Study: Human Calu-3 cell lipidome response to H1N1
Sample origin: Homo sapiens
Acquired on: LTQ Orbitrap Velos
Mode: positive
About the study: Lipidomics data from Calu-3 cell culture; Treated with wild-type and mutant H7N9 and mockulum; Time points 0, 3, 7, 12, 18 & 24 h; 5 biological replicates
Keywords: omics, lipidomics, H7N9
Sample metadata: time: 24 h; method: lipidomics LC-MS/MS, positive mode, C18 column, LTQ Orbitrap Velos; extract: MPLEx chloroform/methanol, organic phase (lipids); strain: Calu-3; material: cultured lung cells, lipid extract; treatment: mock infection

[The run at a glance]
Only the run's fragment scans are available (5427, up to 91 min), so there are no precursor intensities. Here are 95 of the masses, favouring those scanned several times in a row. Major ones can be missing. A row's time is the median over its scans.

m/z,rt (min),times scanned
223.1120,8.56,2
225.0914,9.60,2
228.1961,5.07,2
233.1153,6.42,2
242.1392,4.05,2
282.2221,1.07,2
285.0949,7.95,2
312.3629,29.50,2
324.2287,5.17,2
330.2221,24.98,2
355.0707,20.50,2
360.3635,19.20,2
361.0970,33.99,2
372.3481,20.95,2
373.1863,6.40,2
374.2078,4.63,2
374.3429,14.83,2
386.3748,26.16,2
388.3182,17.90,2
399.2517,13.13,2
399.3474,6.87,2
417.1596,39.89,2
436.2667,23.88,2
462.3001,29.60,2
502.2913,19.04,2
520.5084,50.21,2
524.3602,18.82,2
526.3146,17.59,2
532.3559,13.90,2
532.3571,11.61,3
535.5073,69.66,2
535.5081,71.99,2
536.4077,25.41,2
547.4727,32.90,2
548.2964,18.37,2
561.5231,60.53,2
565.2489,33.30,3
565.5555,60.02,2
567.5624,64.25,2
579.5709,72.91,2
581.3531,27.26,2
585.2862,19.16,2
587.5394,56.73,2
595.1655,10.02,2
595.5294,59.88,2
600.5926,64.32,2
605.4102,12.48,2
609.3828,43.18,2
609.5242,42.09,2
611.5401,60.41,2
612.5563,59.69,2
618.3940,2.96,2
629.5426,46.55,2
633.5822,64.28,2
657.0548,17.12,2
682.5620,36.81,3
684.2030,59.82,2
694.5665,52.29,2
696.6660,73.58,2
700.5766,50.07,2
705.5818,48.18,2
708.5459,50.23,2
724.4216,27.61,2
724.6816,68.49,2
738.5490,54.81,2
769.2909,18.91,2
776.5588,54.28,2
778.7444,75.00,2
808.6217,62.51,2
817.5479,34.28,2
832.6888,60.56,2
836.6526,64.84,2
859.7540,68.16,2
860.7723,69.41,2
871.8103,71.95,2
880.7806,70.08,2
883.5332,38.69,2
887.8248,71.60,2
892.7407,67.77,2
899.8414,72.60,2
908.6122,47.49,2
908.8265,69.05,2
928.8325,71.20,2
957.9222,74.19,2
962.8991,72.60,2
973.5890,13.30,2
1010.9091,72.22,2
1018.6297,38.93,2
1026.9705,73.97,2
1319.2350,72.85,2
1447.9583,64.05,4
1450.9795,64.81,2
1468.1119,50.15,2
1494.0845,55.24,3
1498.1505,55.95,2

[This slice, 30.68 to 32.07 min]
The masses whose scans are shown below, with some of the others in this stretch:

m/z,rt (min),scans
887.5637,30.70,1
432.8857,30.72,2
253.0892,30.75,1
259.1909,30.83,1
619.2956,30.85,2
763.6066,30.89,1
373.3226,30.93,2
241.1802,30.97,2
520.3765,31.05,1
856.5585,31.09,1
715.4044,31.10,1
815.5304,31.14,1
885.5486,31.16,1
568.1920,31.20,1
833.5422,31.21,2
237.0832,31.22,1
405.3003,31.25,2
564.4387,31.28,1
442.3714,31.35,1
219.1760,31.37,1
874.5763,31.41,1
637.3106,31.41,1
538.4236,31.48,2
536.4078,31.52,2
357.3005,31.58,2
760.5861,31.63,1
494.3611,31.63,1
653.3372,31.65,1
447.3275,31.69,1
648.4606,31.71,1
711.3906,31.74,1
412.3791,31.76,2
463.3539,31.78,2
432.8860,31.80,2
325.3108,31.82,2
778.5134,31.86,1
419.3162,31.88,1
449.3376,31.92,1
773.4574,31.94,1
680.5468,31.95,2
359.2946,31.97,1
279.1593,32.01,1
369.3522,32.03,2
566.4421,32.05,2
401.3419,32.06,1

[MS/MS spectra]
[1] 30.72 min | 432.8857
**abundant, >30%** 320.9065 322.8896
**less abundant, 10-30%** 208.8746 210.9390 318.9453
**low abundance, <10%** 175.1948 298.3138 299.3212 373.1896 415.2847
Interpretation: Reads as inorganic or metal-containing ion. This scan alone may not settle the call.

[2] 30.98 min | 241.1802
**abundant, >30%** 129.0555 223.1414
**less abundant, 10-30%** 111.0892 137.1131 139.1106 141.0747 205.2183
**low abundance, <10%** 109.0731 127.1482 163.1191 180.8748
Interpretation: Ion formula probably C14H25O3+. This scan alone may not settle the call. Some main peaks are unassigned, so the spectrum may be mixed.

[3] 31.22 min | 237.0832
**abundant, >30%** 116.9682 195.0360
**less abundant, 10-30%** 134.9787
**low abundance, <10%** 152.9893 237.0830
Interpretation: Reads as inorganic or metal-containing ion.

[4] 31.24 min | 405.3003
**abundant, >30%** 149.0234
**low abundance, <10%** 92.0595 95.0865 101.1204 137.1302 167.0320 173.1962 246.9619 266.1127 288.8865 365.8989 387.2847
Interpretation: Ion formula probably C25H41O4+. This scan alone may not settle the call.
Ranked candidates for C25H40O4 [M+H]+:
0.07 2-(2,14-dimethylpentadecan-4-yloxycarbonyl)benzoic acid, CC(C)CCCCCCCCCC(CC(C)C)OC(=O)c1ccccc1C(=O)O
0.04 2-(5-ethyl-13-methyltetradecan-7-yl)oxycarbonylbenzoic acid, CCCCC(CC)CC(CCCCCC(C)C)OC(=O)c1ccccc1C(=O)O
0.04 2-(3,14-dimethylpentadecan-4-yloxycarbonyl)benzoic acid, CCC(C)C(CCCCCCCCCC(C)C)OC(=O)c1ccccc1C(=O)O
0.04 2-(2-methylhexadecan-8-yloxycarbonyl)benzoic acid, CCCCCCCCC(CCCCCC(C)C)OC(=O)c1ccccc1C(=O)O
0.04 2-(2-methylhexadecan-4-yloxycarbonyl)benzoic acid, CCCCCCCCCCCCC(CC(C)C)OC(=O)c1ccccc1C(=O)O
0.77 none of these

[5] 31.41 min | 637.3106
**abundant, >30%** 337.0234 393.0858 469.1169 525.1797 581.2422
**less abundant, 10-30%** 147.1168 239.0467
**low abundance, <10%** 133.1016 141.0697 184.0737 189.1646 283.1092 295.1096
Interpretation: Assigned product ions: 525.1797 C25H35O8P2+, 337.0234 C11H15O8P2+. [M+H]+ of C33H50O8P2; a weak lead is CC(C)(C)c1ccc(OP2(=O)OCC3(CO2)COP(=O)(Oc2ccc(C(C)(C)C)cc2C(C)(C)C)OC3)c(C(C)(C)C)c1 or something close to it. Class: Organic phosphoric acids and derivatives.
Ranked candidates for C33H50O8P2 [M+H]+:
0.38 CC(C)(C)c1ccc(OP2(=O)OCC3(CO2)COP(=O)(Oc2ccc(C(C)(C)C)cc2C(C)(C)C)OC3)c(C(C)(C)C)c1
0.62 none of these

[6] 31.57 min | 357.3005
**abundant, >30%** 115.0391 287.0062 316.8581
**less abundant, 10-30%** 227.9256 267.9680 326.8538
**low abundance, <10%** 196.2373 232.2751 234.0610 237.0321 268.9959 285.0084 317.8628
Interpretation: Ion formula probably C21H41O4+. Some main peaks are unassigned, so the spectrum may be mixed.

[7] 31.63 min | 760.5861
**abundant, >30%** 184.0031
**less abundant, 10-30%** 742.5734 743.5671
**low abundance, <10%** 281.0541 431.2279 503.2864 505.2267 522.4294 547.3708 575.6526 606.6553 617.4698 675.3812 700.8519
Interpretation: Mass differences fit H2O to 742.5734. The ion is C42H83NO8P+.

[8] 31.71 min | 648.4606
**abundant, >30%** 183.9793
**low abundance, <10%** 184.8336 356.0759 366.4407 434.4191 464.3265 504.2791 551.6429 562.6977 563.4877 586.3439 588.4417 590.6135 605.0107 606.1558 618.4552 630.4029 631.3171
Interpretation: Ion formula probably C34H67NO8P+.

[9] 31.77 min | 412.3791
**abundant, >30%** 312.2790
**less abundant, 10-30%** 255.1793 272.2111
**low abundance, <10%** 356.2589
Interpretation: The ion is C25H50NO3+. This scan alone may not settle the call.

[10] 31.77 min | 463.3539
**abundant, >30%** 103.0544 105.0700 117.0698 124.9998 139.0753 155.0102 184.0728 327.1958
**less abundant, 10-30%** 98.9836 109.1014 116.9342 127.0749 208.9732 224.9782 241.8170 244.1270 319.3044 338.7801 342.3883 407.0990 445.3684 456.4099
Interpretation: By mass alone: 117.0698 C9H9+, 109.1014 C8H13+, 105.0700 C8H9+, 103.0544 C8H7+.

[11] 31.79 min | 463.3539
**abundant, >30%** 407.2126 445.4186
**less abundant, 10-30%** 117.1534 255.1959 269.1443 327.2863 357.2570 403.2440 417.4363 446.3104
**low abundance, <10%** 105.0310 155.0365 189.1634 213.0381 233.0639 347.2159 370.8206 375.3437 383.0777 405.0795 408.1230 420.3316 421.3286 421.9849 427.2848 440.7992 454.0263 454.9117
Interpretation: Ion formula probably C27H47N2O4+. This scan alone may not settle the call. Some main peaks are unassigned, so the spectrum may be mixed.

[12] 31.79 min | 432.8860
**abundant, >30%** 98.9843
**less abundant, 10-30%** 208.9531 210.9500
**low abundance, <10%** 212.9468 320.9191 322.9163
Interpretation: Reads as inorganic or metal-containing ion.

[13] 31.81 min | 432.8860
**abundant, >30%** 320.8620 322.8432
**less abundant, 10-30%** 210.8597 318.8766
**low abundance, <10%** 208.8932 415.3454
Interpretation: Reads as inorganic or metal-containing ion. This scan alone may not settle the call.

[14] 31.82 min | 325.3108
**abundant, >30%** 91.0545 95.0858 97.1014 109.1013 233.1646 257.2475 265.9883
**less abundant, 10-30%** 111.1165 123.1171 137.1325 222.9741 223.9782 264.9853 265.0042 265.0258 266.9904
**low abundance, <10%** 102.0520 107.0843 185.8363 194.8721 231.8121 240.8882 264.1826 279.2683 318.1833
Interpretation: Mass differences fit C5H8 to 257.2475. By mass alone: 123.1171 C9H15+, 109.1013 C8H13+, 97.1014 C7H13+, 95.0858 C7H11+, 91.0545 C7H7+. Possible markers: 91.0545 (benzyl or tropylium).

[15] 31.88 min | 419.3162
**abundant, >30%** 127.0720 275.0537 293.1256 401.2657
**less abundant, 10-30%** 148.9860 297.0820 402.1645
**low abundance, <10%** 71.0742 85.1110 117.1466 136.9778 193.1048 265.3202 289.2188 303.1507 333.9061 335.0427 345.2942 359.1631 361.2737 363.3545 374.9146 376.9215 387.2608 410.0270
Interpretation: The ion is C26H43O4+. This scan alone may not settle the call. Some main peaks are unassigned, so the spectrum may be mixed.

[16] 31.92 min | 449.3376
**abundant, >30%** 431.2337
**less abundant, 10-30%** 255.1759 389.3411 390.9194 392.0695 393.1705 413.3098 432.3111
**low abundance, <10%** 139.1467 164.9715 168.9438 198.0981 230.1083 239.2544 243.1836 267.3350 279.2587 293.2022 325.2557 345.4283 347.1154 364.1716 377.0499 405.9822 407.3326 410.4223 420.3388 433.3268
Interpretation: Mass differences fit NH3 to 432.3111. Ion formula probably C26H45N2O4+.

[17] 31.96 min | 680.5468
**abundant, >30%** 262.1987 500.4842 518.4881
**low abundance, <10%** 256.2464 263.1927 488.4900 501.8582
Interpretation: Mass differences fit C6H12O6 to 500.4842. Likely formula C40H75NO8 ([M+H-H2O]+, ion C40H74NO7+). Class: Sphingolipids. This scan alone may not settle the call.

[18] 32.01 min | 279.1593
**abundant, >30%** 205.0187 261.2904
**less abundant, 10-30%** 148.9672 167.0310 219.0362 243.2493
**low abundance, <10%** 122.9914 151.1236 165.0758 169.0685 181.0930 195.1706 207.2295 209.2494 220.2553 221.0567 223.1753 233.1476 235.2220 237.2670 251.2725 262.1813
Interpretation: The ion is C16H23O4+. This scan alone may not settle the call. Some main peaks are unassigned, so the spectrum may be mixed.

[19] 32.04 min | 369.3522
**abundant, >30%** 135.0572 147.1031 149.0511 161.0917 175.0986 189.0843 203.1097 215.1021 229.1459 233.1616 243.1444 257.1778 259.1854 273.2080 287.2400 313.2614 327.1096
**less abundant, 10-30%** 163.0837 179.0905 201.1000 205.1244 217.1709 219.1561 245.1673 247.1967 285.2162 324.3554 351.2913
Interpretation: The ion is C27H45+. This scan alone may not settle the call. Some main peaks are unassigned, so the spectrum may be mixed.

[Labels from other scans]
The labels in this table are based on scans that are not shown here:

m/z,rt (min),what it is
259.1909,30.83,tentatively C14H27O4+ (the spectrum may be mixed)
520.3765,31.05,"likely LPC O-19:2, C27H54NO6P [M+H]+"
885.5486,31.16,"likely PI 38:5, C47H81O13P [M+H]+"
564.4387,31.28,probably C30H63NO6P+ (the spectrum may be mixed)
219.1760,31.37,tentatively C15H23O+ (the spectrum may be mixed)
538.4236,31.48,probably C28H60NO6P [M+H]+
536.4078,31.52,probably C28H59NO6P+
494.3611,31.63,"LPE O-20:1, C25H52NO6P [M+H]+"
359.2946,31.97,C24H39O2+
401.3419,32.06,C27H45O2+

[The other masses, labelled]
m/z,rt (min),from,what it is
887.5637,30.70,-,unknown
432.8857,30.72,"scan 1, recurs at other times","probably an inorganic or metal-containing ion (perhaps background, or a peak's tail)"
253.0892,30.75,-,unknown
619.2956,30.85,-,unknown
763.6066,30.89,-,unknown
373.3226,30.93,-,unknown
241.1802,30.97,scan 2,tentatively C14H25O3+ (the spectrum may be mixed)
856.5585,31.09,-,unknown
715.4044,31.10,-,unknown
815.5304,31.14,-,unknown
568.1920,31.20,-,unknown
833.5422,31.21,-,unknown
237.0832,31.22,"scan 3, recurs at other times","probably an inorganic or metal-containing ion (perhaps background, or a peak's tail)"
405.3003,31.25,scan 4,tentatively C25H41O4+
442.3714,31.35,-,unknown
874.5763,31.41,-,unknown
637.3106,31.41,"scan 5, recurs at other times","tentatively CC(C)(C)c1ccc(OP2(=O)OCC3(CO2)COP(=O)(Oc2ccc(C(C)(C)C)cc2C(C)(C)C)OC3)c(C(C)(C)C)c1 or an isomer, C33H50O8P2 [M+H]+, usually a lab contaminant (perhaps background, or a peak's tail)"
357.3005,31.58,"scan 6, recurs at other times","tentatively C21H41O4+ (the spectrum may be mixed) (perhaps background, or a peak's tail)"
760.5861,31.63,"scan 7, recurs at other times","probably C42H83NO8P+ (perhaps background, or a peak's tail)"
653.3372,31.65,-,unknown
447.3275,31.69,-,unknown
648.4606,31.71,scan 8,tentatively C34H67NO8P+
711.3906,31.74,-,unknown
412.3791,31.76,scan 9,probably C25H50NO3+
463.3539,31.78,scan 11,tentatively C27H47N2O4+ (the spectrum may be mixed)
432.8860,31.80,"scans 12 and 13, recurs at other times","probably an inorganic or metal-containing ion (perhaps background, or a peak's tail)"
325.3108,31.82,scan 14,unknown
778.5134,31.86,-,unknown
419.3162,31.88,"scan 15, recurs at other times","probably C26H43O4+ (the spectrum may be mixed) (perhaps background, or a peak's tail)"
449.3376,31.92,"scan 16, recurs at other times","tentatively C26H45N2O4+ (perhaps background, or a peak's tail)"
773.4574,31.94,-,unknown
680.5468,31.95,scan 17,probably C40H75NO8 [M+H-H2O]+
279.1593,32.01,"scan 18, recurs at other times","probably C16H23O4+ (the spectrum may be mixed) (perhaps background, or a peak's tail)"
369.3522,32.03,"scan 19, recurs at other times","probably C27H45+ (the spectrum may be mixed) (perhaps background, or a peak's tail)"
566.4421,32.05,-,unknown